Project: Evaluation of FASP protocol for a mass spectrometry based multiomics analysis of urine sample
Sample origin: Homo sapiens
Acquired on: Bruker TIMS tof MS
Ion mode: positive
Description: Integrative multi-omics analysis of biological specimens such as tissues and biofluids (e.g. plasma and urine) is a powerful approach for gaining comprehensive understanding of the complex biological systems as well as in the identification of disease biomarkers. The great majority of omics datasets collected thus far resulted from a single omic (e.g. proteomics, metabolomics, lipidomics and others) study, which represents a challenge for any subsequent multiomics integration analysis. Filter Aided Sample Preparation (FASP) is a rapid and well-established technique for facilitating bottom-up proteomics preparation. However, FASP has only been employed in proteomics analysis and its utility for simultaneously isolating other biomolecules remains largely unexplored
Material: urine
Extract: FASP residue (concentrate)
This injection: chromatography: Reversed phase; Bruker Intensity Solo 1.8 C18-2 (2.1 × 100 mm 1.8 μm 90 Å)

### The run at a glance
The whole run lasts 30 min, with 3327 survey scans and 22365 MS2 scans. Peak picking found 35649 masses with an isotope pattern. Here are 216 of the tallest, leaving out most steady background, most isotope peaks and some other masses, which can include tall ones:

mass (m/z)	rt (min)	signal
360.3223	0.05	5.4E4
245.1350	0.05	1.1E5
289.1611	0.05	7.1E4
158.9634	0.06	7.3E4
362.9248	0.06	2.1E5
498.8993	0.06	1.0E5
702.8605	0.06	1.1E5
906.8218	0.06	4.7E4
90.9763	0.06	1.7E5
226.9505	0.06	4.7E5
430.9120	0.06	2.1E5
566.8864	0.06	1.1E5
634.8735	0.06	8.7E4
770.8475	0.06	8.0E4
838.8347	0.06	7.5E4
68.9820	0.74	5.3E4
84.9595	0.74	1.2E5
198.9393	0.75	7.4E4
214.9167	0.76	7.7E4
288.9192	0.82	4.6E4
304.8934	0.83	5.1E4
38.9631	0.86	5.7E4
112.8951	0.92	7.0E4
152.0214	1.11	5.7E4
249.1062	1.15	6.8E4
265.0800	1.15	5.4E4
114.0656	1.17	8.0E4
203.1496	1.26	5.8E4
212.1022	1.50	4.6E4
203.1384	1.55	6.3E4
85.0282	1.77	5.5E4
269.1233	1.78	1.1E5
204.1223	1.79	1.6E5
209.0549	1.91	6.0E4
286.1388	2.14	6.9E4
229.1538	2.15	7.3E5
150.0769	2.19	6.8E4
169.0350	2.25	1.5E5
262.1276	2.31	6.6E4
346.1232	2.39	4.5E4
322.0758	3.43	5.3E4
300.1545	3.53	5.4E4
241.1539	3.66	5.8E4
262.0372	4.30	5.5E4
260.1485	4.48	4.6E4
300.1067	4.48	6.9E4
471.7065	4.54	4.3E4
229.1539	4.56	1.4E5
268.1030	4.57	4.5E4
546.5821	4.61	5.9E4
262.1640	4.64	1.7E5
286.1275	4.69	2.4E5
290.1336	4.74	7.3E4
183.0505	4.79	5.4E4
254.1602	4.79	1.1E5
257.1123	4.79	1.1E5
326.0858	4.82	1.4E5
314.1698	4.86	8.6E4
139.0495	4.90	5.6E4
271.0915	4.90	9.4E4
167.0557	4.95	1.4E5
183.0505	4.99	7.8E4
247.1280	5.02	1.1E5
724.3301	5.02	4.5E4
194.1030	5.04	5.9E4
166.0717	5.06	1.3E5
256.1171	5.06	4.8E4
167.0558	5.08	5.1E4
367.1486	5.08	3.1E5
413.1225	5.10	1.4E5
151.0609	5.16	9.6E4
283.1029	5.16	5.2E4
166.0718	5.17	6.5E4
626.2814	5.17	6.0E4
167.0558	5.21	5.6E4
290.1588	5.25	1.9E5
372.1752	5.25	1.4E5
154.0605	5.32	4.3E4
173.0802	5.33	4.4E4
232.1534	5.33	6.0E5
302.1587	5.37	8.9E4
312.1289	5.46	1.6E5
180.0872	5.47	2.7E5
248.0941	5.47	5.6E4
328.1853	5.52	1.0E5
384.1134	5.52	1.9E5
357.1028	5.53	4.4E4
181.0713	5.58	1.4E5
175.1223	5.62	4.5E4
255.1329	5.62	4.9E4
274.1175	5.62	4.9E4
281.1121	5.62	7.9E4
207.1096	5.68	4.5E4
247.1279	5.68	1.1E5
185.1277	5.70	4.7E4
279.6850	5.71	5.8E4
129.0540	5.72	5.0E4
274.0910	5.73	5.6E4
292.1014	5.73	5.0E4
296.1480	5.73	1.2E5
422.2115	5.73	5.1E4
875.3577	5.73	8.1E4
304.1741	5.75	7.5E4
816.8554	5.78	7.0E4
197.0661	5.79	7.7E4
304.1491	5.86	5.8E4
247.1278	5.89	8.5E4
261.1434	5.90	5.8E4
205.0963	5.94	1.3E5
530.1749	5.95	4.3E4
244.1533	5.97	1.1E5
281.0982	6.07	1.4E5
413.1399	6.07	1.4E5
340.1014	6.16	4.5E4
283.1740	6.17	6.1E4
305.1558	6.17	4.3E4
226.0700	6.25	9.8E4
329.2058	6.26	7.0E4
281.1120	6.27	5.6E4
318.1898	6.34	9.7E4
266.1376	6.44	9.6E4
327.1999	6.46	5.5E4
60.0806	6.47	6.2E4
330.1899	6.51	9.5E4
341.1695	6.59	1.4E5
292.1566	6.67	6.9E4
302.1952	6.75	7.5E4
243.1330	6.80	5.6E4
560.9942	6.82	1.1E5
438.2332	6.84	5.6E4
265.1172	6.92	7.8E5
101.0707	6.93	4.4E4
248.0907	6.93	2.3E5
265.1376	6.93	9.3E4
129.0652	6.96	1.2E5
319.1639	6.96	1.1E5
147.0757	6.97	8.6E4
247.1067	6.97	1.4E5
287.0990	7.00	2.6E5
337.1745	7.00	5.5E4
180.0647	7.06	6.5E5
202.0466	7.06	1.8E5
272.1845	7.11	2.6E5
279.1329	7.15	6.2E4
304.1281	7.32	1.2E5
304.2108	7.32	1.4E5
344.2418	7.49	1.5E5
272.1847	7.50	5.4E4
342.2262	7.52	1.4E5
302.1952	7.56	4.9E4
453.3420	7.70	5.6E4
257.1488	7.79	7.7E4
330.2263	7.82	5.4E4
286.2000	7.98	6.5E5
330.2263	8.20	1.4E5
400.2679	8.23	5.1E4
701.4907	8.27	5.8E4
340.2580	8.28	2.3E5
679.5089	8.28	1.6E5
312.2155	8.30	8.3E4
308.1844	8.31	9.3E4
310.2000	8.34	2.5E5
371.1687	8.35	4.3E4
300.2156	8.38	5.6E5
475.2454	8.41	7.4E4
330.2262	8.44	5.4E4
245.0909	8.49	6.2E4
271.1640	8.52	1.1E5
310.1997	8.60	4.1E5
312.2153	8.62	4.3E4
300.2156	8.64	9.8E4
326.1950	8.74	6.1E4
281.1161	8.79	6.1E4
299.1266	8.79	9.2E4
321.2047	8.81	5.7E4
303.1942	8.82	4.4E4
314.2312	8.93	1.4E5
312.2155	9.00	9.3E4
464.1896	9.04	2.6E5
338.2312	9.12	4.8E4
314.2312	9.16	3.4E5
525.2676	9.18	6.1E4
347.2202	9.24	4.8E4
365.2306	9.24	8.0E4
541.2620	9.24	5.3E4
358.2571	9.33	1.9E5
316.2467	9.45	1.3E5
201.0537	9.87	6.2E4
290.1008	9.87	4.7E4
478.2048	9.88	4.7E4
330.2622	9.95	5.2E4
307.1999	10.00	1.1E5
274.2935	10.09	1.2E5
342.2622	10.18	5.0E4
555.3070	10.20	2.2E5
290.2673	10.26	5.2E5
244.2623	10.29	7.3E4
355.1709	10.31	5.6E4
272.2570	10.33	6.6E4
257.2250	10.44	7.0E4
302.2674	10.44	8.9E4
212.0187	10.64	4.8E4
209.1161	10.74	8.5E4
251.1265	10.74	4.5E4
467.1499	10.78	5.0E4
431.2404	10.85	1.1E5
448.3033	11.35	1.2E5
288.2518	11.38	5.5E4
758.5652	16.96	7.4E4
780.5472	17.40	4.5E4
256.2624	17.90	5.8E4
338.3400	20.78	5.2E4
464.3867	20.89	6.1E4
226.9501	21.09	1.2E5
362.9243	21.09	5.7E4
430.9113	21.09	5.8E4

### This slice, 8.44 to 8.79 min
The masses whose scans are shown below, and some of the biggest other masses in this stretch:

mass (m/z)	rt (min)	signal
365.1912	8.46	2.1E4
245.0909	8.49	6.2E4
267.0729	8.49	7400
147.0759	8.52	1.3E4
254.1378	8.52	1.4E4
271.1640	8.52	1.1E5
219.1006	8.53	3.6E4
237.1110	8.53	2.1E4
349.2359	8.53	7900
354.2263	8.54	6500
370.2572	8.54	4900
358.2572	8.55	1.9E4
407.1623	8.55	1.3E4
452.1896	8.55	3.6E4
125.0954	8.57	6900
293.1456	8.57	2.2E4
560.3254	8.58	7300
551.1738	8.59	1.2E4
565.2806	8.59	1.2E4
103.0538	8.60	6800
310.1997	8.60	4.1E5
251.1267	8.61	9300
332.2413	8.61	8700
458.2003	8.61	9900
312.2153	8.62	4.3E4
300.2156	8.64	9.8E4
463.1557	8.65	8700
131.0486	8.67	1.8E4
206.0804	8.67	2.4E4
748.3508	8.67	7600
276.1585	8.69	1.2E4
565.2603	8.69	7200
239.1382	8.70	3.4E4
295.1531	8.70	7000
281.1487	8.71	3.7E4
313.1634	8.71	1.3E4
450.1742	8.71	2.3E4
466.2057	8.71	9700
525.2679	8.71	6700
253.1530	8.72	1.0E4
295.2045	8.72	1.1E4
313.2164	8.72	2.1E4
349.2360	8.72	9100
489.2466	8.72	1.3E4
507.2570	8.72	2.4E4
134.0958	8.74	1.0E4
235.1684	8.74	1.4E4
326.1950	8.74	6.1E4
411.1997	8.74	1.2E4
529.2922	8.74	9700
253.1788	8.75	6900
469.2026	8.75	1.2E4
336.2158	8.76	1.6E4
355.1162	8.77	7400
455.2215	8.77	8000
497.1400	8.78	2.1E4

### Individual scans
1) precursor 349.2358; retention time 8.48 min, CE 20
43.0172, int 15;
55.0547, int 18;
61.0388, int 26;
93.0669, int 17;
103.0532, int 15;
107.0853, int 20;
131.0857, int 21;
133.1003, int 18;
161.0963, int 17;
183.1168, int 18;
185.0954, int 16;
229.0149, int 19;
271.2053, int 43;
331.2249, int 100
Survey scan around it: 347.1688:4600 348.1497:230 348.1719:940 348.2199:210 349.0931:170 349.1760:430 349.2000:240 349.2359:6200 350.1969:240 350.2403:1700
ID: [M+H]+ of C21H32O4; a weak lead is Alfadolone, CC12CC(=O)C3C(CCC4CC(O)CCC43C)C1CCC2C(=O)CO or something close to it. (p = 0.54).
Annotated peaks:
331.2249 C21H31O3+ (H2O lost)
271.2053 C19H27O+ (C2H6O3 lost)
185.0954 C13H13O+
183.1168 C14H15+
161.0963 C11H13O+ (C10H20O3 lost)
133.1003 C10H13+
131.0857 C10H11+
107.0853 C8H11+
103.0532 C8H7+
55.0547 C4H7+
43.0172 C2H3O+
Ranked candidates for C21H32O4 [M+H]+:
Alfadolone, CC12CC(=O)C3C(CCC4CC(O)CCC43C)C1CCC2C(=O)CO (45%)
CC(=O)C1(O)CCC2C3CCC4CC(O)CCC4(C)C3C(=O)CC21C (25%)
COC(=O)C1(C)CCCC2(C)C3CCC(O)(C(C)C)C(=O)C3=CCC12 (9%)
COC(=O)C1(C)CCCC2(C)C1CCC13CCC(CC12)C(CO)C3=O (4%)
none of these (17%)

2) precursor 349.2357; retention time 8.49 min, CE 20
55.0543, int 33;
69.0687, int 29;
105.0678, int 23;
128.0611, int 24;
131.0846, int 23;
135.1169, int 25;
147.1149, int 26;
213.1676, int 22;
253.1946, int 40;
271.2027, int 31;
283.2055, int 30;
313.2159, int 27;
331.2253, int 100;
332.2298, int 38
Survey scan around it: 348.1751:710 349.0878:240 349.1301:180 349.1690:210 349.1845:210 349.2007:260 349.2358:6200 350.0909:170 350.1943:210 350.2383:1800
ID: Composition C21H33O4+; not identified further.

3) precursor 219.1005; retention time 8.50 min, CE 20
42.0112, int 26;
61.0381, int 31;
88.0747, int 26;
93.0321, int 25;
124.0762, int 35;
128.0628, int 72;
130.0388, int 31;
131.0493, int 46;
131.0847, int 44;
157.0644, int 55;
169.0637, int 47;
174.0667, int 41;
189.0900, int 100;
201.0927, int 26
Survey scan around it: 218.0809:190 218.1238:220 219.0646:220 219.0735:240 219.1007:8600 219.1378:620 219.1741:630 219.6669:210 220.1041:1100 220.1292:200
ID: Composition C13H15O3+; not identified further.

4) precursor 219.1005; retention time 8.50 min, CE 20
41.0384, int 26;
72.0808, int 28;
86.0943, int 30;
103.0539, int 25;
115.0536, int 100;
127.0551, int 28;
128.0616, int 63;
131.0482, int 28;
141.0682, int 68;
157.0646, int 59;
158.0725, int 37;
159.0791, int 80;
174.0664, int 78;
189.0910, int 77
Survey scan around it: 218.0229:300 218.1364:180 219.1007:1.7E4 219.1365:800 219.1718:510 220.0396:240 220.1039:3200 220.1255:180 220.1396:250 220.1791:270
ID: Composition C13H15O3+; not identified further. (p = 0.92).
Annotated peaks:
189.0910 C12H13O2+ (CH2O lost)
174.0664 C11H10O2+•
159.0791 C11H11O+ (C2H4O2 lost)
158.0725 C11H10O+•
157.0646 C11H9O+ (C2H6O2 lost)
131.0482 C9H7O+ (C4H8O2 lost)
128.0616 C10H8+•
115.0536 C9H7+ (C4H8O3 lost)
103.0539 C8H7+ (C5H8O3 lost)
41.0384 C3H5+ (C10H10O3 lost)
Ranked candidates for C13H16O4 [M+H-H2O]+:
CC(=O)c1ccc2c(c1)C(O)C(C(C)(C)O)O2 (13%)
none of these (87%)

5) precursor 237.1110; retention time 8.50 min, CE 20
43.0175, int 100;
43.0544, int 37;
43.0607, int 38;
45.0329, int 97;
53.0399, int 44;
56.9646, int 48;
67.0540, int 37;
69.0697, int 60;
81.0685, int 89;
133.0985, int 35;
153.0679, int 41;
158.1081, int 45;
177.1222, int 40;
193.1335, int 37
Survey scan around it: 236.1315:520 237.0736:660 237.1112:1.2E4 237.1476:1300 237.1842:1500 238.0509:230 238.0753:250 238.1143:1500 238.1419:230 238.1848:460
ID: Tentative composition C13H17O4+.

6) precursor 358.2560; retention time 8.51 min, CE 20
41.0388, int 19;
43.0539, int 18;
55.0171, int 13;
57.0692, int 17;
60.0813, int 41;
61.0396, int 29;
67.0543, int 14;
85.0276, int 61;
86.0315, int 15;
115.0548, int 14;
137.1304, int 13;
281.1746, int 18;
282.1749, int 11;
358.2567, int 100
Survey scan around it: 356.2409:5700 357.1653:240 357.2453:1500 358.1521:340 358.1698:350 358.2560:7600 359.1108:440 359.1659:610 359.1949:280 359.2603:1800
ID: acylcarnitine; CAR 12:1;O; C19H35NO5; [M+H]+.
Annotated peaks:
358.2567 precursor
281.1746 C16H25O4+
85.0276 C4H5O2+
67.0543 C5H7+
60.0813 C3H10N+
57.0692 C4H9+
55.0171 C3H3O+
43.0539 C3H7+
41.0388 C3H5+

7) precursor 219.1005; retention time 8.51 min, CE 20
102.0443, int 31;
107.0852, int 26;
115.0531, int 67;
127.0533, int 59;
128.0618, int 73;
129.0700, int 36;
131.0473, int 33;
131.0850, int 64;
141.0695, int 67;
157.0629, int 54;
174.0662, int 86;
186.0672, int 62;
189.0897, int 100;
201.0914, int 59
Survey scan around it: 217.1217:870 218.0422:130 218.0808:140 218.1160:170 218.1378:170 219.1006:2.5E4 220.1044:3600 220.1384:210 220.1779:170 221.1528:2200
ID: Composition C13H15O3+; not identified further. (p = 0.97).
Annotated peaks:
189.0897 C12H13O2+ (CH2O lost)
186.0672 C12H10O2+•
174.0662 C11H10O2+•
141.0695 C11H9+ (C2H6O3 lost)
131.0850 C10H11+ (C3H4O3 lost)
129.0700 C10H9+ (C3H6O3 lost)
128.0618 C10H8+•
127.0533 C10H7+ (C3H8O3 lost)
115.0531 C9H7+ (C4H8O3 lost)
107.0852 C8H11+ (C5H4O3 lost)

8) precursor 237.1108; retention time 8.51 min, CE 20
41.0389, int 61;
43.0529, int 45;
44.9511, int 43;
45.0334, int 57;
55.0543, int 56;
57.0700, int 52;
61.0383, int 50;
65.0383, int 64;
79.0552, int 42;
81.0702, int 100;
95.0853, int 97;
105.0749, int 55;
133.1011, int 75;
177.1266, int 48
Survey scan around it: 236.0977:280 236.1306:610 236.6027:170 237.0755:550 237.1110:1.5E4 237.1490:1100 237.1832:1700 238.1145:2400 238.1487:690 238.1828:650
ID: Tentative composition C13H17O4+. (p = 0.81).
Annotated peaks:
133.1011 C10H13+ (C3H4O4 lost)
95.0853 C7H11+ (C6H6O4 lost)
81.0702 C6H9+ (C7H8O4 lost)
65.0383 C5H5+ (C8H12O4 lost)
57.0700 C4H9+ (C9H8O4 lost)
55.0543 C4H7+ (C9H10O4 lost)
45.0334 C2H5O+ (C11H12O3 lost)
41.0389 C3H5+ (C10H12O4 lost)

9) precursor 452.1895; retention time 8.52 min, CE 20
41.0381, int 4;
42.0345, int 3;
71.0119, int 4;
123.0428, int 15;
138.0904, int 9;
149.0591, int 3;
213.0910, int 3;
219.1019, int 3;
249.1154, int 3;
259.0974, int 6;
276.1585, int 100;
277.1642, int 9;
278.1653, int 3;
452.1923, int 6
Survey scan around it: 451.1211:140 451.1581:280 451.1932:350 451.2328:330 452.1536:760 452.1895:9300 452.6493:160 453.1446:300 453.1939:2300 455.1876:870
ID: C22H30NO9+; most likely C22H29NO9 as [M+H]+. No structure assigned. (p = 0.88).
Annotated peaks:
452.1923 precursor
276.1585 C16H22NO3+ (C6H8O6 lost)
138.0904 C8H12NO+
123.0428 C7H7O2+
71.0119 C3H3O2+
Ranked candidates for C22H29NO9 [M+H]+:
O=C(O)C1OC(Oc2cc(CCC=CC(=O)N3CCCCC3)ccc2O)C(O)C(O)C1O (in silico) (8%)
O=C(O)C1OC(Oc2ccc(CCC=CC(=O)N3CCCCC3)cc2O)C(O)C(O)C1O (in silico) (3%)
none of these (89%)

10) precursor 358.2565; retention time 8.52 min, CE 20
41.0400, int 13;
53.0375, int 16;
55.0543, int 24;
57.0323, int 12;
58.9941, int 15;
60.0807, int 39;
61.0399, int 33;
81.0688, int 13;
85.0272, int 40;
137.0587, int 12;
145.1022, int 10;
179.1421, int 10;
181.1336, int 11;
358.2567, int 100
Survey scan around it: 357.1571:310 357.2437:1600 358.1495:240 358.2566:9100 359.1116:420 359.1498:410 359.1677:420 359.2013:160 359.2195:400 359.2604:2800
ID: [M+H]+ of CAR 12:1;O, C19H35NO5 (rule-based lipid annotation).
Annotated peaks:
358.2567 precursor
179.1421 C12H19O+ (C7H17NO4 lost)
137.0587 C8H9O2+
85.0272 C4H5O2+
81.0688 C6H9+
60.0807 C3H10N+
57.0323 C3H5O+
55.0543 C4H7+
53.0375 C4H5+

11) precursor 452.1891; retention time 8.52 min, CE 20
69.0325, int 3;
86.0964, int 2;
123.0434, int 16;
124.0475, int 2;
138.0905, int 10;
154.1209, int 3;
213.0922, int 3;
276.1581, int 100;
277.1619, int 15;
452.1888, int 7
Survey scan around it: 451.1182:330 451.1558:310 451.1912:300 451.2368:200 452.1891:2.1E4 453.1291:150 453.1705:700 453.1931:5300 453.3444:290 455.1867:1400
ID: C22H30NO9+; most likely C22H29NO9 as [M+H]+. No structure assigned. (p = 0.90).
Annotated peaks:
452.1888 precursor
276.1581 C16H22NO3+ (C6H8O6 lost)
138.0905 C8H12NO+
123.0434 C7H7O2+
Ranked candidates for C22H29NO9 [M+H]+:
O=C(O)C1OC(Oc2cc(CCC=CC(=O)N3CCCCC3)ccc2O)C(O)C(O)C1O (in silico) (8%)
O=C(O)C1OC(Oc2ccc(CCC=CC(=O)N3CCCCC3)cc2O)C(O)C(O)C1O (in silico) (3%)
none of these (89%)

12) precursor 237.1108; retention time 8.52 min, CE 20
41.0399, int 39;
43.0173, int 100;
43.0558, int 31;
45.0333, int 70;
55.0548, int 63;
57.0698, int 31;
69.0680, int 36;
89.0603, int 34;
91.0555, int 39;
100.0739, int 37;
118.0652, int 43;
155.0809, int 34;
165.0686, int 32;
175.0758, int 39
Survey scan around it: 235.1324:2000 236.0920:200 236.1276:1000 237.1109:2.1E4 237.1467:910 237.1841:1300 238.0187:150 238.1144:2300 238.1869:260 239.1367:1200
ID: Tentative composition C13H17O4+.

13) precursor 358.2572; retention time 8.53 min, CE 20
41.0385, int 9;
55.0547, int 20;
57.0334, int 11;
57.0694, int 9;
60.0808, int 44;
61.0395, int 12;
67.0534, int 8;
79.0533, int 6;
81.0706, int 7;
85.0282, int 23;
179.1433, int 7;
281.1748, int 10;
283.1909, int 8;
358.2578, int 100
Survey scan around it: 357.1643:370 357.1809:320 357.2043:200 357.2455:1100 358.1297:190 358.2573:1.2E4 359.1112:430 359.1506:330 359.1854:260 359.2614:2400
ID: CAR 12:1;O, C19H35NO5, [M+H]+; acylcarnitine by its class-specific fragments.
Annotated peaks:
358.2578 precursor
179.1433 C12H19O+ (C7H17NO4 lost)
85.0282 C4H5O2+
79.0533 C6H7+
67.0534 C5H7+
60.0808 C3H10N+
57.0694 C4H9+
57.0334 C3H5O+
55.0547 C4H7+
41.0385 C3H5+

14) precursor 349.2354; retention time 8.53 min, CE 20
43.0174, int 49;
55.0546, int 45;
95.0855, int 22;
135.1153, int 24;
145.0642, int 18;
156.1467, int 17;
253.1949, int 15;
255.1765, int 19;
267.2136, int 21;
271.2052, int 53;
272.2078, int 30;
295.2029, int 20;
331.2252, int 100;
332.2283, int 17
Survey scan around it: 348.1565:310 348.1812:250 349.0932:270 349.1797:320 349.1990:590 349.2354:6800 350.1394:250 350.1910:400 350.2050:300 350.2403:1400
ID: Tentatively Alfadolone, CC12CC(=O)C3C(CCC4CC(O)CCC43C)C1CCC2C(=O)CO (C21H32O4, [M+H]+). (p = 0.56).
Annotated peaks:
331.2252 C21H31O3+ (H2O lost)
271.2052 C19H27O+ (C2H6O3 lost)
253.1949 C19H25+
145.0642 C10H9O+
135.1153 C10H15+
95.0855 C7H11+
55.0546 C4H7+
43.0174 C2H3O+
Ranked candidates for C21H32O4 [M+H]+:
Alfadolone, CC12CC(=O)C3C(CCC4CC(O)CCC43C)C1CCC2C(=O)CO (56%)
CC(=O)C1(O)CCC2C3CCC4CC(O)CCC4(C)C3C(=O)CC21C (20%)
5beta-dihydrocorticosterone, CC12CC(O)C3C(CCC4CC(=O)CCC43C)C1CCC2C(=O)CO (5%)
none of these (19%)

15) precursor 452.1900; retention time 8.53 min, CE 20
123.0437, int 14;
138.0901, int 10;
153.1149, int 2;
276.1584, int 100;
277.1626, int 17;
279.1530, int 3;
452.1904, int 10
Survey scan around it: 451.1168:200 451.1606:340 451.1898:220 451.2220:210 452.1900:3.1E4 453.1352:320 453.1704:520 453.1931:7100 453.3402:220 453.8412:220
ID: C22H30NO9+; most likely C22H29NO9 as [M+H]+. No structure assigned. (p = 0.91).
Annotated peaks:
452.1904 precursor
276.1584 C16H22NO3+ (C6H8O6 lost)
138.0901 C8H12NO+
123.0437 C7H7O2+
Ranked candidates for C22H29NO9 [M+H]+:
O=C(O)C1OC(Oc2cc(CCC=CC(=O)N3CCCCC3)ccc2O)C(O)C(O)C1O (in silico) (8%)
O=C(O)C1OC(Oc2ccc(CCC=CC(=O)N3CCCCC3)cc2O)C(O)C(O)C1O (in silico) (3%)
none of these (89%)

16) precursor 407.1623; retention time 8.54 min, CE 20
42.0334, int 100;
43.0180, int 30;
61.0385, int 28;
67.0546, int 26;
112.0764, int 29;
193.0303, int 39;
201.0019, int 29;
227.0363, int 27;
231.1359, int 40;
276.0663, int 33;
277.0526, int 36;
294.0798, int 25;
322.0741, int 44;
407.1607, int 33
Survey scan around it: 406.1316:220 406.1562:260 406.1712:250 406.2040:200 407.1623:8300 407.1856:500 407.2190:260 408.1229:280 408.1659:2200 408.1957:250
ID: Small ions: 67.0546 C5H7+, 43.0180 C2H3O+, 42.0334 C2H4N+.

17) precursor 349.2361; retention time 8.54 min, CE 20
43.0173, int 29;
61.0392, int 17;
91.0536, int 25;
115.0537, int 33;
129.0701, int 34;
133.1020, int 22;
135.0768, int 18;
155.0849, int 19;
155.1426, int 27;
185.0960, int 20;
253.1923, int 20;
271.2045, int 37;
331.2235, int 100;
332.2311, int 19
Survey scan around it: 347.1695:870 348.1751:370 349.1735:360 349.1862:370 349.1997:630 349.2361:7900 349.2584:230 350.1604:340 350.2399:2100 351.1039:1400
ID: Composition C21H33O4+; not identified further.

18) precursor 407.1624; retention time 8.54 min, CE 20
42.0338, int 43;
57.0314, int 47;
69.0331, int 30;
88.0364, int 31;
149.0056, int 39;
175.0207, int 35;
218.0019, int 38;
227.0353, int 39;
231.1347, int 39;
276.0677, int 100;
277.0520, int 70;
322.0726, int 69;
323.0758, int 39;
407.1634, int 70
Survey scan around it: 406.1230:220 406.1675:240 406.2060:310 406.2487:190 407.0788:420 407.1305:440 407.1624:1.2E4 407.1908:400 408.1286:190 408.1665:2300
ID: Small ions: 69.0331 C4H5O+, 42.0338 C2H4N+.

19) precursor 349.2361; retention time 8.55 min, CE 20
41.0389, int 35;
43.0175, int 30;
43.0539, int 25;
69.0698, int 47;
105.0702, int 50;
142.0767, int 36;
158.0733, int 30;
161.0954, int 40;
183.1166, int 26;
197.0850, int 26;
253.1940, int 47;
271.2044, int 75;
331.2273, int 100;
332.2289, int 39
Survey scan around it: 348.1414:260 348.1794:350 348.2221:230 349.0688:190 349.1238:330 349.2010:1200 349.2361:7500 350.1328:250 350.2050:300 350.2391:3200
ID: Composition C21H33O4+; not identified further.

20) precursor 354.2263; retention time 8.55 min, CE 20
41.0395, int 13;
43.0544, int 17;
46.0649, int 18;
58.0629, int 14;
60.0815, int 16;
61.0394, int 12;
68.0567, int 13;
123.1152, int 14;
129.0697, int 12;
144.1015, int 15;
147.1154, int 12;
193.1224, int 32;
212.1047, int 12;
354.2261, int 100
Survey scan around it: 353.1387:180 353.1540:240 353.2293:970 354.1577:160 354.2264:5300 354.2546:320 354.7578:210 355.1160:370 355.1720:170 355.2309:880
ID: Tentative composition C19H32NO5+.

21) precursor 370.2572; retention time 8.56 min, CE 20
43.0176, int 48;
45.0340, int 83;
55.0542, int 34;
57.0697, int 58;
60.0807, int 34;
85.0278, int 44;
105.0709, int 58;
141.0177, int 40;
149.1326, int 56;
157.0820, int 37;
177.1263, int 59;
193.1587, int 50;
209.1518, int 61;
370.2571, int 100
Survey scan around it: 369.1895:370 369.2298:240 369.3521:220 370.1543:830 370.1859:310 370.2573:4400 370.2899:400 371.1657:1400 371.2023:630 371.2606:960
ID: [M+H]+ of CAR 13:2;O, C20H35NO5 (rule-based lipid annotation).
Annotated peaks:
370.2571 precursor
209.1518 C13H21O2+ (C7H15NO3 lost)
193.1587 C13H21O+ (C7H15NO4 lost)
177.1263 C12H17O+ (C8H19NO4 lost)
149.1326 C11H17+
141.0177 C6H5O4+
85.0278 C4H5O2+
60.0807 C3H10N+
57.0697 C4H9+
55.0542 C4H7+
45.0340 C2H5O+
43.0176 C2H3O+

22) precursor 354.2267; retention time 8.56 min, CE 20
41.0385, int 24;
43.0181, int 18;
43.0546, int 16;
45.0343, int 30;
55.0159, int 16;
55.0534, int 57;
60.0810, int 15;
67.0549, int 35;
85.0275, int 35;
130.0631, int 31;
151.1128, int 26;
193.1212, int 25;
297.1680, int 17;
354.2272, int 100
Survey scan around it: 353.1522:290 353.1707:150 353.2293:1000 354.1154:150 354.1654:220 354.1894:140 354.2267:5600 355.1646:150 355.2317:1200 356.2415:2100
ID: Lipid: CAR 12:3;O (C19H31NO5, [M+H]+).
Annotated peaks:
354.2272 precursor
297.1680 C16H25O5+ (C3H7N lost)
193.1212 C12H17O2+ (C7H15NO3 lost)
85.0275 C4H5O2+
67.0549 C5H7+
60.0810 C3H10N+
55.0534 C4H7+
45.0343 C2H5O+
43.0546 C3H7+
43.0181 C2H3O+
41.0385 C3H5+

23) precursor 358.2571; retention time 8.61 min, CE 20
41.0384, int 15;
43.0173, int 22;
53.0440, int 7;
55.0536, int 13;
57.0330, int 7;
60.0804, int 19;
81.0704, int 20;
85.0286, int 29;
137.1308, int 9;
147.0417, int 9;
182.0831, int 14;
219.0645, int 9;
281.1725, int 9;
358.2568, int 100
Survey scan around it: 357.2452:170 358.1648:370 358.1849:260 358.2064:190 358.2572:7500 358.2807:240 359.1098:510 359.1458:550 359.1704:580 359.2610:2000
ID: Level 3: CAR 12:1;O | C19H35NO5 | [M+H]+.
Annotated peaks:
358.2568 precursor
85.0286 C4H5O2+
81.0704 C6H9+
60.0804 C3H10N+
57.0330 C3H5O+
55.0536 C4H7+
43.0173 C2H3O+
41.0384 C3H5+

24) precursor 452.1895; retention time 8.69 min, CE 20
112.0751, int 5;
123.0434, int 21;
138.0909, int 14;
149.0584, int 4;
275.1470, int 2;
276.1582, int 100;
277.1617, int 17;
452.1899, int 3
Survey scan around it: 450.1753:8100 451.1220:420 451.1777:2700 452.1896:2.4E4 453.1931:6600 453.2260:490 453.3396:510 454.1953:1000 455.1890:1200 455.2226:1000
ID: C22H30NO9+; most likely C22H29NO9 as [M+H]+. No structure assigned. (p = 0.93).
Annotated peaks:
452.1899 precursor
276.1582 C16H22NO3+ (C6H8O6 lost)
149.0584 C9H9O2+
138.0909 C8H12NO+
123.0434 C7H7O2+
112.0751 C6H10NO+
Ranked candidates for C22H29NO9 [M+H]+:
O=C(O)C1OC(Oc2cc(CCC=CC(=O)N3CCCCC3)ccc2O)C(O)C(O)C1O (in silico) (8%)
O=C(O)C1OC(Oc2ccc(CCC=CC(=O)N3CCCCC3)cc2O)C(O)C(O)C1O (in silico) (3%)
none of these (89%)

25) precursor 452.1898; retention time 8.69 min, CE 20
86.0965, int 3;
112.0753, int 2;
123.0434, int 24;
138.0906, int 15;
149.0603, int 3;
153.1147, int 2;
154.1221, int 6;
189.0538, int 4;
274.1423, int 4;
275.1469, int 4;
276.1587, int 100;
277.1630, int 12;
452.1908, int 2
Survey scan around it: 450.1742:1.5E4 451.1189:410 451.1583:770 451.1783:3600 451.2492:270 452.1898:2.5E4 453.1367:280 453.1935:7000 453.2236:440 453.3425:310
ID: C22H30NO9+; most likely C22H29NO9 as [M+H]+. No structure assigned. (p = 0.92).
Annotated peaks:
452.1908 precursor
276.1587 C16H22NO3+ (C6H8O6 lost)
274.1423 C16H20NO3+ (C6H10O6 lost)
154.1221 C9H16NO+
138.0906 C8H12NO+
123.0434 C7H7O2+
Ranked candidates for C22H29NO9 [M+H]+:
O=C(O)C1OC(Oc2cc(CCC=CC(=O)N3CCCCC3)ccc2O)C(O)C(O)C1O (in silico) (8%)
O=C(O)C1OC(Oc2ccc(CCC=CC(=O)N3CCCCC3)cc2O)C(O)C(O)C1O (in silico) (3%)
none of these (89%)

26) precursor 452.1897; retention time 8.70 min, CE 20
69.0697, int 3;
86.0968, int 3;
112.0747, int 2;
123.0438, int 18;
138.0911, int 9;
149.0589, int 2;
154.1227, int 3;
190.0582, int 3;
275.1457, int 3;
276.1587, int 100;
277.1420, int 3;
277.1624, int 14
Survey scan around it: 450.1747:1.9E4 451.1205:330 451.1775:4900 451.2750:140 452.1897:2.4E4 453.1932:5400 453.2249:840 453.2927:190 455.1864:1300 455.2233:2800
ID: C22H30NO9+; most likely C22H29NO9 as [M+H]+. No structure assigned. (p = 0.92).
Annotated peaks:
276.1587 C16H22NO3+ (C6H8O6 lost)
138.0911 C8H12NO+
123.0438 C7H7O2+
Ranked candidates for C22H29NO9 [M+H]+:
O=C(O)C1OC(Oc2cc(CCC=CC(=O)N3CCCCC3)ccc2O)C(O)C(O)C1O (in silico) (8%)
O=C(O)C1OC(Oc2ccc(CCC=CC(=O)N3CCCCC3)cc2O)C(O)C(O)C1O (in silico) (3%)
none of these (89%)

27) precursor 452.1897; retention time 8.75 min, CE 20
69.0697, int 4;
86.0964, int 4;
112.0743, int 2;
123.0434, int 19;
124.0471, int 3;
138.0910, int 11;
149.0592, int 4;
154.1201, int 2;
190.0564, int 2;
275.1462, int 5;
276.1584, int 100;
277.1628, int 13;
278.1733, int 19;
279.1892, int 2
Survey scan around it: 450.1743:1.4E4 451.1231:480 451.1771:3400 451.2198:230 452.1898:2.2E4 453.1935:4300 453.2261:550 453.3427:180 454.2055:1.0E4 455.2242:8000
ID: C22H30NO9+; most likely C22H29NO9 as [M+H]+. No structure assigned. (p = 0.71).
Annotated peaks:
278.1733 C16H24NO3+ (C6H6O6 lost)
276.1584 C16H22NO3+ (C6H8O6 lost)
138.0910 C8H12NO+
123.0434 C7H7O2+
86.0964 C5H12N+
69.0697 C5H9+

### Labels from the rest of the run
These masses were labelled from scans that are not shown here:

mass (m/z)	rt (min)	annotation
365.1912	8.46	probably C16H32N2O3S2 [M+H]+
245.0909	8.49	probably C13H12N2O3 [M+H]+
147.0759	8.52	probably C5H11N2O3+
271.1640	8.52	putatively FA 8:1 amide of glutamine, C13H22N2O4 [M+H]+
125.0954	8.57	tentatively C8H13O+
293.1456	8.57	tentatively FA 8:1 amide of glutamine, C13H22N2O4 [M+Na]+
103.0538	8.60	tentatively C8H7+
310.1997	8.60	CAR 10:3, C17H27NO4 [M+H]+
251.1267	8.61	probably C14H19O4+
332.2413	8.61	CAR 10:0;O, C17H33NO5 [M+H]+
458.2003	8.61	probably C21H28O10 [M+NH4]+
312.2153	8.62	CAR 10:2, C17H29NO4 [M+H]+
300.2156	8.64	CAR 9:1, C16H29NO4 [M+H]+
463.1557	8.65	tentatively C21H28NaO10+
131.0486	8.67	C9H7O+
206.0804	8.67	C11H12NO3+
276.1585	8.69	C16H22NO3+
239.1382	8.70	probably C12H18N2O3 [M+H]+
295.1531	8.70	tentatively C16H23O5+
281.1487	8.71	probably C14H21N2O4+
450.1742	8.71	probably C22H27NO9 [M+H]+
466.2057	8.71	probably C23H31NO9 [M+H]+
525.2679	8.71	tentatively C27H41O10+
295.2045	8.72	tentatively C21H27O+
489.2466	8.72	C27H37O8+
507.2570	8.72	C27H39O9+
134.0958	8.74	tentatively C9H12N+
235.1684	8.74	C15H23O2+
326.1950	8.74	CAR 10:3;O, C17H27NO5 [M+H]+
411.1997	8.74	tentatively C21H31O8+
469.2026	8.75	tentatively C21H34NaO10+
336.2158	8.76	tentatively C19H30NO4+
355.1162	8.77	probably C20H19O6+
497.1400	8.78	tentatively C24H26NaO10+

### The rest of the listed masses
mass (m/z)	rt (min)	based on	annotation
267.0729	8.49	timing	probably [M+Na]+ of the molecule that gives 245.0909 (C13H12N2O3)
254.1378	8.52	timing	probably [M+H-NH3]+ of the molecule that gives 271.1640 (putatively FA 8:1 amide of glutamine)
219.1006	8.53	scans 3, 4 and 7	probably C13H15O3+
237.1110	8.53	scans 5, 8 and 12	tentatively C13H17O4+
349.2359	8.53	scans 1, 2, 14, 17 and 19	tentatively Alfadolone or an isomer, C21H32O4 [M+H]+
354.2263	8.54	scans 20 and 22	CAR 12:3;O, C19H31NO5 [M+H]+
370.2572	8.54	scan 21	CAR 13:2;O, C20H35NO5 [M+H]+
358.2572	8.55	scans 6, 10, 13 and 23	CAR 12:1;O, C19H35NO5 [M+H]+
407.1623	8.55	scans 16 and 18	unlabelled
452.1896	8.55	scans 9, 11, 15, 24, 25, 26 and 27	probably C22H29NO9 [M+H]+
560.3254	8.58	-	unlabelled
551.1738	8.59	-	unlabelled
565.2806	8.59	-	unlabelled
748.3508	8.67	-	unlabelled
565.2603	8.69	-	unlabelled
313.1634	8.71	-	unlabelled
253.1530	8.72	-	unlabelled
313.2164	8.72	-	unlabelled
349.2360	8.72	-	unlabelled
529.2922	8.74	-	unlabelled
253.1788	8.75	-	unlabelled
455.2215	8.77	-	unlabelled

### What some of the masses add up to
- At 8.49 min, 2 masses probably come from one molecule, C13H12N2O3: 245.0909 [M+H]+ and 267.0729 [M+Na]+.
- At 8.52 min, 2 masses probably come from one molecule, putatively FA 8:1 amide of glutamine (C13H22N2O4): 271.1640 [M+H]+ and 254.1378 [M+H-NH3]+.